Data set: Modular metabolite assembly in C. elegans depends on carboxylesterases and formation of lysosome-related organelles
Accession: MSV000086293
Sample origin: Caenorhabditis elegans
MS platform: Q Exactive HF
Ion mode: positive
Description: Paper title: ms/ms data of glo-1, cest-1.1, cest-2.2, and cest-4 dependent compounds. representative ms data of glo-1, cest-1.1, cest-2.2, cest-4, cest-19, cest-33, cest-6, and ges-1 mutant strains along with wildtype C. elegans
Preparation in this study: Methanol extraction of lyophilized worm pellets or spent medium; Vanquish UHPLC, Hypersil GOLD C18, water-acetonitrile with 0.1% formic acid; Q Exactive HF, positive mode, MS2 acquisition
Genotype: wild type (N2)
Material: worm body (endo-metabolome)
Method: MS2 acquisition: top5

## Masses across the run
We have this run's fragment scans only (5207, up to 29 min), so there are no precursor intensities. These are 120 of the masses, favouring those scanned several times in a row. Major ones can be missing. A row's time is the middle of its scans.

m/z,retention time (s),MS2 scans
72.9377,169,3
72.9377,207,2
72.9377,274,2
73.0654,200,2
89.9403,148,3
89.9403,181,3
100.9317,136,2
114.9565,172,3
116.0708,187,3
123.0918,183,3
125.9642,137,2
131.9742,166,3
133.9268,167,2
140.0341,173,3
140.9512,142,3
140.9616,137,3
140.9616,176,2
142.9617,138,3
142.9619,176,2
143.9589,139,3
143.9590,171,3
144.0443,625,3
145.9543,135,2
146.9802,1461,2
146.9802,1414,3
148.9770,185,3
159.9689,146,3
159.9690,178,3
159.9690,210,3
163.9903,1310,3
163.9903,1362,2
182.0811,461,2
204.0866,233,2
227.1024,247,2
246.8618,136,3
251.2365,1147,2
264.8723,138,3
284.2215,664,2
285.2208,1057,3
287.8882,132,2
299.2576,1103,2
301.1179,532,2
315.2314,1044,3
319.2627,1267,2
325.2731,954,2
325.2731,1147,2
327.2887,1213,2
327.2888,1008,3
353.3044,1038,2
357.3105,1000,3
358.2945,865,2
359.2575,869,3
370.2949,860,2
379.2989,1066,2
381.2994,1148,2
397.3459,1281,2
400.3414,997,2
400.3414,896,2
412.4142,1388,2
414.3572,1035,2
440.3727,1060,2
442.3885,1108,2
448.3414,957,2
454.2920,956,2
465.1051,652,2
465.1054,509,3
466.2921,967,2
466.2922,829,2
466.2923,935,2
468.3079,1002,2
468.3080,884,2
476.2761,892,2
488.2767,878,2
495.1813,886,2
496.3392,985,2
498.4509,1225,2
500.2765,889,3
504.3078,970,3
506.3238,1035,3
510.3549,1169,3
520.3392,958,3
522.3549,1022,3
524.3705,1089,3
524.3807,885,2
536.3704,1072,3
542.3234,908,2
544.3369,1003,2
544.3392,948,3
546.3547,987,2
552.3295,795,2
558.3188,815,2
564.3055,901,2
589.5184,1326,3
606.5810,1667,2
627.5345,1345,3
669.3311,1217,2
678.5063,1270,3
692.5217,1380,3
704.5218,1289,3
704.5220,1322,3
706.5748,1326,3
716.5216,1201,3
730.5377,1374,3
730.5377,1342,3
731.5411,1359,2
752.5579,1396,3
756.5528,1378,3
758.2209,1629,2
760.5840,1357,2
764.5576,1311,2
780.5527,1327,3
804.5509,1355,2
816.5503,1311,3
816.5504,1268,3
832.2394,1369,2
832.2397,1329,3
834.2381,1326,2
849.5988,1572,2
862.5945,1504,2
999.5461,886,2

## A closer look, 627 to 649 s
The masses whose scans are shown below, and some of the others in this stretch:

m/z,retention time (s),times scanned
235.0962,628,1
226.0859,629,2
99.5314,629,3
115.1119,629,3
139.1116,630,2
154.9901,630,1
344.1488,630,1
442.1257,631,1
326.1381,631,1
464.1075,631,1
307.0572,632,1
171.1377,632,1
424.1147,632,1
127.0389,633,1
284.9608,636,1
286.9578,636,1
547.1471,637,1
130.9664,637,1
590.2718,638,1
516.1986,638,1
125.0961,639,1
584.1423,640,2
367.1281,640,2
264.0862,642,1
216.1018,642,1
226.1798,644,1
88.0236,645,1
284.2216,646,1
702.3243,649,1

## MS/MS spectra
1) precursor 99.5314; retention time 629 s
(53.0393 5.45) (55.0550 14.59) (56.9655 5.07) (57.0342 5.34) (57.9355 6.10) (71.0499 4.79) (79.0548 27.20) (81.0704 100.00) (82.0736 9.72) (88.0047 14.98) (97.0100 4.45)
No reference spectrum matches. Formula: undetermined.

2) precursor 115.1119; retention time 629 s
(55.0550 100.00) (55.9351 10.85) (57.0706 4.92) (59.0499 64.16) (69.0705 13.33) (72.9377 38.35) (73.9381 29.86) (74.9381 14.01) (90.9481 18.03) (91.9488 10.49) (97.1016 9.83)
Likely formula C7H14O ([M+H]+, ion C7H15O+).
Ranked candidates for C7H14O [M+H]+: 5-Methyl-2-hexanone, CC(=O)CCC(C)C: 0.20 | Heptanal, CCCCCCC=O: 0.09 | 4-methyl-2-hexanone, CCC(C)CC(C)=O: 0.06 | 3-Heptanone, CCCCC(=O)CC: 0.05 | 5-Methylhexan-3-one, CCC(=O)CC(C)C: 0.03 | not listed: 0.57
Peak assignments: 55.0550 C4H7+ (loss of C3H8O) | 57.0706 C4H9+ (loss of C3H6O) | 59.0499 C3H7O+ (loss of C4H8) | 69.0705 C5H9+ (loss of C2H6O) | 97.1016 C7H13+ (loss of H2O)

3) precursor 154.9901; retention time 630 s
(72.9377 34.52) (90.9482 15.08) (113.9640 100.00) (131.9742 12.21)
Likely inorganic or metal-containing ion.

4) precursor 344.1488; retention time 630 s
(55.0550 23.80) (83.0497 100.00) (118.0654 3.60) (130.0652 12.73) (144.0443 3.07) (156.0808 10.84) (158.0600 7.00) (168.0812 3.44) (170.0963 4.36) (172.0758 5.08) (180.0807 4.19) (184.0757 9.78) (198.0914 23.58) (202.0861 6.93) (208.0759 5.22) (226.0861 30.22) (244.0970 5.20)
Tentative composition C19H22NO5+.
Peak assignments: 55.0550 C4H7+ | 83.0497 C5H7O+ | 130.0652 C9H8N+ | 156.0808 C11H10N+ | 158.0600 C10H8NO+ | 170.0963 C12H12N+ | 172.0758 C11H10NO+ | 180.0807 C13H10N+ | 184.0757 C12H10NO+ | 198.0914 C13H12NO+ | 202.0861 C12H12NO2+ | 208.0759 C14H10NO+ | 226.0861 C14H12NO2+ | 244.0970 C14H14NO3+

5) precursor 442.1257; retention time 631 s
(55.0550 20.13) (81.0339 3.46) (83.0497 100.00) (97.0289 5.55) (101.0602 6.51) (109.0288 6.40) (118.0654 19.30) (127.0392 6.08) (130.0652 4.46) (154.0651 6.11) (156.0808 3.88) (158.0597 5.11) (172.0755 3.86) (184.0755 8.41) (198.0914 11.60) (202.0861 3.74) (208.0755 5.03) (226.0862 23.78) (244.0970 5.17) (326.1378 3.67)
Tentatively CC=C(C)C(=O)OCC1OC(n2ccc3ccccc32)C(O)C(OP(=O)(O)O)C1O or a related isomer (C19H24NO9P, [M+H]+).
Ranked candidates for C19H24NO9P [M+H]+: CC=C(C)C(=O)OCC1OC(n2ccc3ccccc32)C(O)C(OP(=O)(O)O)C1O: 0.32 | CC=C(C)C(=O)OC1C(OP(=O)(O)O)C(O)C(CO)OC1n1ccc2ccccc21: 0.17 | not listed: 0.51
Peak assignments: 55.0550 C4H7+ | 83.0497 C5H7O+ | 97.0289 C5H5O2+ | 101.0602 C5H9O2+ | 109.0288 C6H5O2+ | 118.0654 C8H8N+ | 127.0392 C6H7O3+ | 130.0652 C9H8N+ | 154.0651 C11H8N+ | 158.0597 C10H8NO+ | 184.0755 C12H10NO+ | 198.0914 C13H12NO+ | 208.0755 C14H10NO+ | 226.0862 C14H12NO2+ | 244.0970 C14H14NO3+

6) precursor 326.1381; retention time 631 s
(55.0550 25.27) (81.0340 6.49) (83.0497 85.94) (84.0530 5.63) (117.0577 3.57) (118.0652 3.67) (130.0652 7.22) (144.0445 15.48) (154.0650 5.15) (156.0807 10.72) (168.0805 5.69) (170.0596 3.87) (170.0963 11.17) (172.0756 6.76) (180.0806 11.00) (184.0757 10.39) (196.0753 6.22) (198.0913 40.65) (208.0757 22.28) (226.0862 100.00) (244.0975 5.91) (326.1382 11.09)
The ion is C19H20NO4+.
Peak assignments: 55.0550 C4H7+ | 81.0340 C5H5O+ | 83.0497 C5H7O+ | 130.0652 C9H8N+ | 144.0445 C9H6NO+ | 154.0650 C11H8N+ | 156.0807 C11H10N+ | 168.0805 C12H10N+ | 170.0963 C12H12N+ | 172.0756 C11H10NO+ | 180.0806 C13H10N+ | 184.0757 C12H10NO+ | 198.0913 C13H12NO+ | 208.0757 C14H10NO+ | 226.0862 C14H12NO2+ | 244.0975 C14H14NO3+ (loss of C5H6O) | 326.1382 C19H20NO4+ precursor

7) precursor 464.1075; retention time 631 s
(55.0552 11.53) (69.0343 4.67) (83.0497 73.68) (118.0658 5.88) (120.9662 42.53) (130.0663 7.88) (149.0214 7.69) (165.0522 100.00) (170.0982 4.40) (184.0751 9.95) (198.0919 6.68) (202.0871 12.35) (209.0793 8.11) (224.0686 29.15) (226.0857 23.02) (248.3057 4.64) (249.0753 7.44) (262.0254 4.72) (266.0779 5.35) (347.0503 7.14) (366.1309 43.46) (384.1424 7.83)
Elutes with scan 5, and the two masses fit one molecule, C19H24NO9P, as [M+H]+ there and [M+Na]+ here. Tentatively CC=C(C)C(=O)OCC1OC(n2ccc3ccccc32)C(O)C(OP(=O)(O)O)C1O or a related isomer (C19H24NO9P, [M+Na]+). Class: Indoles and derivatives. Another ion of the same compound would help confirm this.
Peak assignments: 55.0552 C4H7+ | 69.0343 C4H5O+ | 83.0497 C5H7O+ | 118.0658 C8H8N+ | 130.0663 C9H8N+ | 149.0214 C6H6NaO3+ | 165.0522 C7H10NaO3+ | 198.0919 C13H12NO+ | 202.0871 C12H12NO2+ | 209.0793 C9H14NaO4+ | 262.0254 C10H10NNaO4P+ | 266.0779 C7H18NNaO6P+ | 347.0503 C11H17NaO9P+ | 384.1424 C19H23NNaO6+ (loss of HPO3)

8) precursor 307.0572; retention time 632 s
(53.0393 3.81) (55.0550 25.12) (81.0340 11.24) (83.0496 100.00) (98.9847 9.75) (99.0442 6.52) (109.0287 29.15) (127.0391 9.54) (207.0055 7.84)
Tentative composition C16H12NaO5+. Another ion of the same compound would help confirm this.
Peak assignments: 55.0550 C4H7+ | 81.0340 C5H5O+ | 83.0496 C5H7O+ | 99.0442 C5H7O2+ | 109.0287 C6H5O2+ | 127.0391 C6H7O3+

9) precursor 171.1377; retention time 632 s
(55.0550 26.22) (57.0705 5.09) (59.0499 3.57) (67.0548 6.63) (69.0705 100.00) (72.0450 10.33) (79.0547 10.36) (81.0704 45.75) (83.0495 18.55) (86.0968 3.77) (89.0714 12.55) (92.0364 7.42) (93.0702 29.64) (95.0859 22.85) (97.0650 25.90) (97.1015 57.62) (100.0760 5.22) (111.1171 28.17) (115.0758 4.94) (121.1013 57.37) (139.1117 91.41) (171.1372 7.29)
A weak lead: FA 9:1 methyl ester, C10H18O2, [M+H]+.
Peak assignments: 55.0550 C4H7+ | 57.0705 C4H9+ | 67.0548 C5H7+ | 69.0705 C5H9+ | 79.0547 C6H7+ | 81.0704 C6H9+ (loss of C4H10O2) | 83.0495 C5H7O+ (loss of C5H12O) | 93.0702 C7H9+ | 95.0859 C7H11+ (loss of C3H8O2) | 97.0650 C6H9O+ (loss of C4H10O) | 97.1015 C7H13+ (loss of C3H6O2) | 111.1171 C8H15+ (loss of C2H4O2) | 115.0758 C6H11O2+ (loss of C4H8) | 121.1013 C9H13+ | 139.1117 C9H15O+ (loss of CH4O) | 171.1372 C10H19O2+ precursor

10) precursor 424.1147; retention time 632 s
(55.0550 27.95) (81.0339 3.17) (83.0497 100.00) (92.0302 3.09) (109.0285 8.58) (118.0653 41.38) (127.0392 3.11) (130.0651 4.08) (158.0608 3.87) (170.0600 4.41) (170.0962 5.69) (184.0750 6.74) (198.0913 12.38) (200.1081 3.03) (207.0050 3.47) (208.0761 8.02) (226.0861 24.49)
Comes out with scan 5, and the two masses fit one molecule, C19H24NO9P, as [M+H]+ there and [M+H-H2O]+ here. The ion is then C19H23NO8P+.
Peak assignments: 55.0550 C4H7+ | 83.0497 C5H7O+ | 109.0285 C6H5O2+ | 118.0653 C8H8N+ | 130.0651 C9H8N+ | 170.0600 C11H8NO+ | 170.0962 C12H12N+ | 198.0913 C13H12NO+ | 208.0761 C14H10NO+ | 226.0861 C14H12NO2+

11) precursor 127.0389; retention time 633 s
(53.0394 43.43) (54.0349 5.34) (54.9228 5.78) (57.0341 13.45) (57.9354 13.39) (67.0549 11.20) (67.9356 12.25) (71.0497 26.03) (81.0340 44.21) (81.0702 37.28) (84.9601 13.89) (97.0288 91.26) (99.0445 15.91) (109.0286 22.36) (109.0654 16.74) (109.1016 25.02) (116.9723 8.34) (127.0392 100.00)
The ion is C6H7O3+.
Peak assignments: 53.0394 C4H5+ (loss of C2H2O3) | 57.0341 C3H5O+ (loss of C3H2O2) | 71.0497 C4H7O+ (loss of C2O2) | 81.0340 C5H5O+ (loss of CH2O2) | 97.0288 C5H5O2+ (loss of CH2O) | 99.0445 C5H7O2+ (loss of CO) | 109.0286 C6H5O2+ (loss of H2O) | 127.0392 C6H7O3+ precursor

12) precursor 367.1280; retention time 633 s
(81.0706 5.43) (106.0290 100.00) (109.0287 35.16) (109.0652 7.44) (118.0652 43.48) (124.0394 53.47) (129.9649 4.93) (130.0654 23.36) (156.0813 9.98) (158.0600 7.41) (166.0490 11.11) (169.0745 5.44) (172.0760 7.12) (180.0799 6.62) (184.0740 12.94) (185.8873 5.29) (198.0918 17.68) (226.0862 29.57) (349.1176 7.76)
Likely formula C20H18N2O5 ([M+H]+, ion C20H19N2O5+).
Peak assignments: 81.0706 C6H9+ | 106.0290 C6H4NO+ | 109.0287 C6H5O2+ | 109.0652 C7H9O+ | 118.0652 C8H8N+ | 124.0394 C6H6NO2+ | 130.0654 C9H8N+ | 156.0813 C11H10N+ | 158.0600 C10H8NO+ | 172.0760 C11H10NO+ | 198.0918 C13H12NO+ | 226.0862 C14H12NO2+

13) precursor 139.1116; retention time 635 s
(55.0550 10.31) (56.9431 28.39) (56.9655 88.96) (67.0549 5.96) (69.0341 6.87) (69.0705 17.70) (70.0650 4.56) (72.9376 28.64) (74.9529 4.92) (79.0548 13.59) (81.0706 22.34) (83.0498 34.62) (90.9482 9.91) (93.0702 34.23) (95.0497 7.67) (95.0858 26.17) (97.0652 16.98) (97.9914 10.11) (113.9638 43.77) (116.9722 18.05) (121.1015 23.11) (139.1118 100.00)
The ion is C9H15O+. Possibly formed in the source.

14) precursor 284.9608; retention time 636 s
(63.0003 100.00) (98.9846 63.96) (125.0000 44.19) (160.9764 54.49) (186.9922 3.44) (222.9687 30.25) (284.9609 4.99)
Likely formula C6H12Cl3O4P ([M+H]+, ion C6H13Cl3O4P+).
Ranked candidates for C6H12Cl3O4P [M+H]+: Tris(2-chloroethyl) phosphate, O=P(OCCCl)(OCCCl)OCCCl: 0.36 | not listed: 0.64
Peak assignments: 222.9687 C4H10Cl2O4P+ (loss of C2H3Cl) | 284.9609 C6H13Cl3O4P+ precursor

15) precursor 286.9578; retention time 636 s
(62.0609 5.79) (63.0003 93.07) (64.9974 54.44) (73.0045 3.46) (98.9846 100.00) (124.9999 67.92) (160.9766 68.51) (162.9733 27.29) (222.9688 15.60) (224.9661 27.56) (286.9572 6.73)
Tentatively Tris(2-chloroethyl) phosphate, O=P(OCCCl)(OCCCl)OCCCl (C6H12Cl3O4P, [M+H]+). The selected precursor is its M+2 isotope peak.

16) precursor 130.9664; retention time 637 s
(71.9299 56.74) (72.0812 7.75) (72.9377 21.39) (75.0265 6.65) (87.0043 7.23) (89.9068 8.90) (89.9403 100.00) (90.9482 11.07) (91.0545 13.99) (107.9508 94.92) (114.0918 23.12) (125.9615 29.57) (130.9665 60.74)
Likely inorganic or metal-containing ion.

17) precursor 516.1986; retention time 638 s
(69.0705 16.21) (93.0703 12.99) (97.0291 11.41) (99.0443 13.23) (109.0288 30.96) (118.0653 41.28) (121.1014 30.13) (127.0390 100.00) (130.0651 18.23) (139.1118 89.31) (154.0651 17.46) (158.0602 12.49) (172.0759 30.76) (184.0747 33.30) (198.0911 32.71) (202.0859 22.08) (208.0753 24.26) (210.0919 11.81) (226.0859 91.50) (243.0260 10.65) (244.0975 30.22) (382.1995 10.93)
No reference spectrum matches. Formula: undetermined. Low-mass fragments fit 158.0602 C10H8NO+, 139.1118 C9H15O+, 130.0651 C9H8N+, 127.0390 C6H7O3+, 121.1014 C9H13+, 118.0653 C8H8N+, 109.0288 C6H5O2+, 99.0443 C5H7O2+, 97.0291 C5H5O2+, 93.0703 C7H9+, 69.0705 C5H9+.

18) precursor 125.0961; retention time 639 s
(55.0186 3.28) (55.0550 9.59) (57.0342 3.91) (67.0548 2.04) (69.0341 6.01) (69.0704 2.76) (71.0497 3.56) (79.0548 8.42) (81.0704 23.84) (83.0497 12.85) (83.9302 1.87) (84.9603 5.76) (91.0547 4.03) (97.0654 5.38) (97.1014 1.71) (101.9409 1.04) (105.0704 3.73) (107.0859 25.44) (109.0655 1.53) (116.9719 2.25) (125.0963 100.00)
The ion is C8H13O+.
Peak assignments: 55.0186 C3H3O+ (loss of C5H10) | 55.0550 C4H7+ (loss of C4H6O) | 57.0342 C3H5O+ (loss of C5H8) | 67.0548 C5H7+ (loss of C3H6O) | 69.0341 C4H5O+ (loss of C4H8) | 69.0704 C5H9+ (loss of C3H4O) | 71.0497 C4H7O+ (loss of C4H6) | 79.0548 C6H7+ (loss of C2H6O) | 81.0704 C6H9+ (loss of C2H4O) | 83.0497 C5H7O+ (loss of C3H6) | 91.0547 C7H7+ | 97.0654 C6H9O+ (loss of C2H4) | 97.1014 C7H13+ (loss of CO) | 107.0859 C8H11+ (loss of H2O) | 109.0655 C7H9O+ (loss of CH4) | 125.0963 C8H13O+ precursor

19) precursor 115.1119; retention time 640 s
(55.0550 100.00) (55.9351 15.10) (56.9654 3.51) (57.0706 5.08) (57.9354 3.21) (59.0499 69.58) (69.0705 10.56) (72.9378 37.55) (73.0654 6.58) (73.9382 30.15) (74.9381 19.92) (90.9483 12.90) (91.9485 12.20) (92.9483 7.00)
Likely formula C7H14O ([M+H]+, ion C7H15O+).
Ranked candidates for C7H14O [M+H]+: 5-Methyl-2-hexanone, CC(=O)CCC(C)C: 0.20 | Heptanal, CCCCCCC=O: 0.09 | 4-methyl-2-hexanone, CCC(C)CC(C)=O: 0.06 | 3-Heptanone, CCCCC(=O)CC: 0.05 | 5-Methylhexan-3-one, CCC(=O)CC(C)C: 0.03 | not listed: 0.57
Peak assignments: 55.0550 C4H7+ (loss of C3H8O) | 57.0706 C4H9+ (loss of C3H6O) | 59.0499 C3H7O+ (loss of C4H8) | 69.0705 C5H9+ (loss of C2H6O) | 73.0654 C4H9O+ (loss of C3H6)

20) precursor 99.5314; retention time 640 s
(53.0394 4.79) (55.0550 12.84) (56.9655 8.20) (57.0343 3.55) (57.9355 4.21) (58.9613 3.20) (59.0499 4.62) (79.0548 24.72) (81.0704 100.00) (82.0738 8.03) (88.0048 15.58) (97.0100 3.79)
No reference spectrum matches. Formula: undetermined.

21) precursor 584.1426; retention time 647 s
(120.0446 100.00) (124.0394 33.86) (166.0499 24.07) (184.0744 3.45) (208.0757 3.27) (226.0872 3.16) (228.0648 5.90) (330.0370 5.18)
Tentatively Nc1ccccc1C(=O)OC1C(OP(=O)(O)O)C(O)C(COC(=O)c2cccnc2)OC1n1ccc2ccccc21 or a related isomer (C27H26N3O10P, [M+H]+).
Ranked candidates for C27H26N3O10P [M+H]+: Nc1ccccc1C(=O)OC1C(OP(=O)(O)O)C(O)C(COC(=O)c2cccnc2)OC1n1ccc2ccccc21: 0.31 | Nc1ccccc1C(=O)OCC1OC(n2ccc3ccccc32)C(OC(=O)c2cccnc2)C(OP(=O)(O)O)C1O: 0.11 | not listed: 0.58
Peak assignments: 120.0446 C7H6NO+ | 124.0394 C6H6NO2+ | 166.0499 C8H8NO3+ | 228.0648 C6H15NO6P+ | 330.0370 C14H8N3O7+

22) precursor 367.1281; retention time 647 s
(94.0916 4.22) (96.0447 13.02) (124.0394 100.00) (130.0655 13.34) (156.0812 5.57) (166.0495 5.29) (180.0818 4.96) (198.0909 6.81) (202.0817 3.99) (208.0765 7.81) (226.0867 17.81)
Tentative composition C20H19N2O5+. Another ion of the same compound would help confirm this.
Peak assignments: 96.0447 C5H6NO+ | 124.0394 C6H6NO2+ | 130.0655 C9H8N+ | 156.0812 C11H10N+ | 166.0495 C8H8NO3+ | 180.0818 C13H10N+ | 208.0765 C14H10NO+ | 226.0867 C14H12NO2+

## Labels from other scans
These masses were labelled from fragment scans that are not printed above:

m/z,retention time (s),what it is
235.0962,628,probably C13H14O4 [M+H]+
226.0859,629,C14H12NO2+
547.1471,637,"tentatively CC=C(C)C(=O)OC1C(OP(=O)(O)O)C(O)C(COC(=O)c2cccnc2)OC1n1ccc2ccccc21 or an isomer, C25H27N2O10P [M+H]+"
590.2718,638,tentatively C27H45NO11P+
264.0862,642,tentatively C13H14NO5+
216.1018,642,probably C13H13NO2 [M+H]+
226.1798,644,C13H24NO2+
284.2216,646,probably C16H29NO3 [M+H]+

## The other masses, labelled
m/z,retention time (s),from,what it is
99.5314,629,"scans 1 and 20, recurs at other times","not assigned (perhaps background, or a peak's tail)"
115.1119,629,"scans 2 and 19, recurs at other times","probably C7H14O [M+H]+ (perhaps background, or a peak's tail)"
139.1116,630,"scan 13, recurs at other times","probably C9H15O+ (perhaps background, or a peak's tail)"
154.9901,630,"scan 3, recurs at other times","probably an inorganic or metal-containing ion (perhaps background, or a peak's tail)"
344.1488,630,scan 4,tentatively C19H22NO5+
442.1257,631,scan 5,"tentatively CC=C(C)C(=O)OCC1OC(n2ccc3ccccc32)C(O)C(OP(=O)(O)O)C1O or an isomer, C19H24NO9P [M+H]+"
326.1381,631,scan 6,C19H20NO4+
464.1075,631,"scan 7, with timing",probably [M+Na]+ of the molecule that gives 442.1257 (C19H24NO9P)
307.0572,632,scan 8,tentatively C16H12NaO5+
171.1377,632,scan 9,"tentatively FA 9:1 methyl ester, C10H18O2 [M+H]+"
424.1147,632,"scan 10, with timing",probably [M+H-H2O]+ of the molecule that gives 442.1257 (C19H24NO9P)
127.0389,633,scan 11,C6H7O3+
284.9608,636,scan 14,probably C6H12Cl3O4P [M+H]+
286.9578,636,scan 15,perhaps an isotope peak of C6H13Cl3O4P+
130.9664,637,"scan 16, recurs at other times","probably an inorganic or metal-containing ion (perhaps background, or a peak's tail)"
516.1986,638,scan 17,not assigned
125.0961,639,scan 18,C8H13O+
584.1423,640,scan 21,"tentatively Nc1ccccc1C(=O)OC1C(OP(=O)(O)O)C(O)C(COC(=O)c2cccnc2)OC1n1ccc2ccccc21 or an isomer, C27H26N3O10P [M+H]+"
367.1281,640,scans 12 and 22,probably C20H18N2O5 [M+H]+
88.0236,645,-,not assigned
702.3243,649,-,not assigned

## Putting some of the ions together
- At 631 s, 3 masses probably come from one molecule, tentatively CC=C(C)C(=O)OCC1OC(n2ccc3ccccc32)C(O)C(OP(=O)(O)O)C1O or an isomer (C19H24NO9P): 442.1257 [M+H]+, 464.1075 [M+Na]+ and 424.1147 [M+H-H2O]+.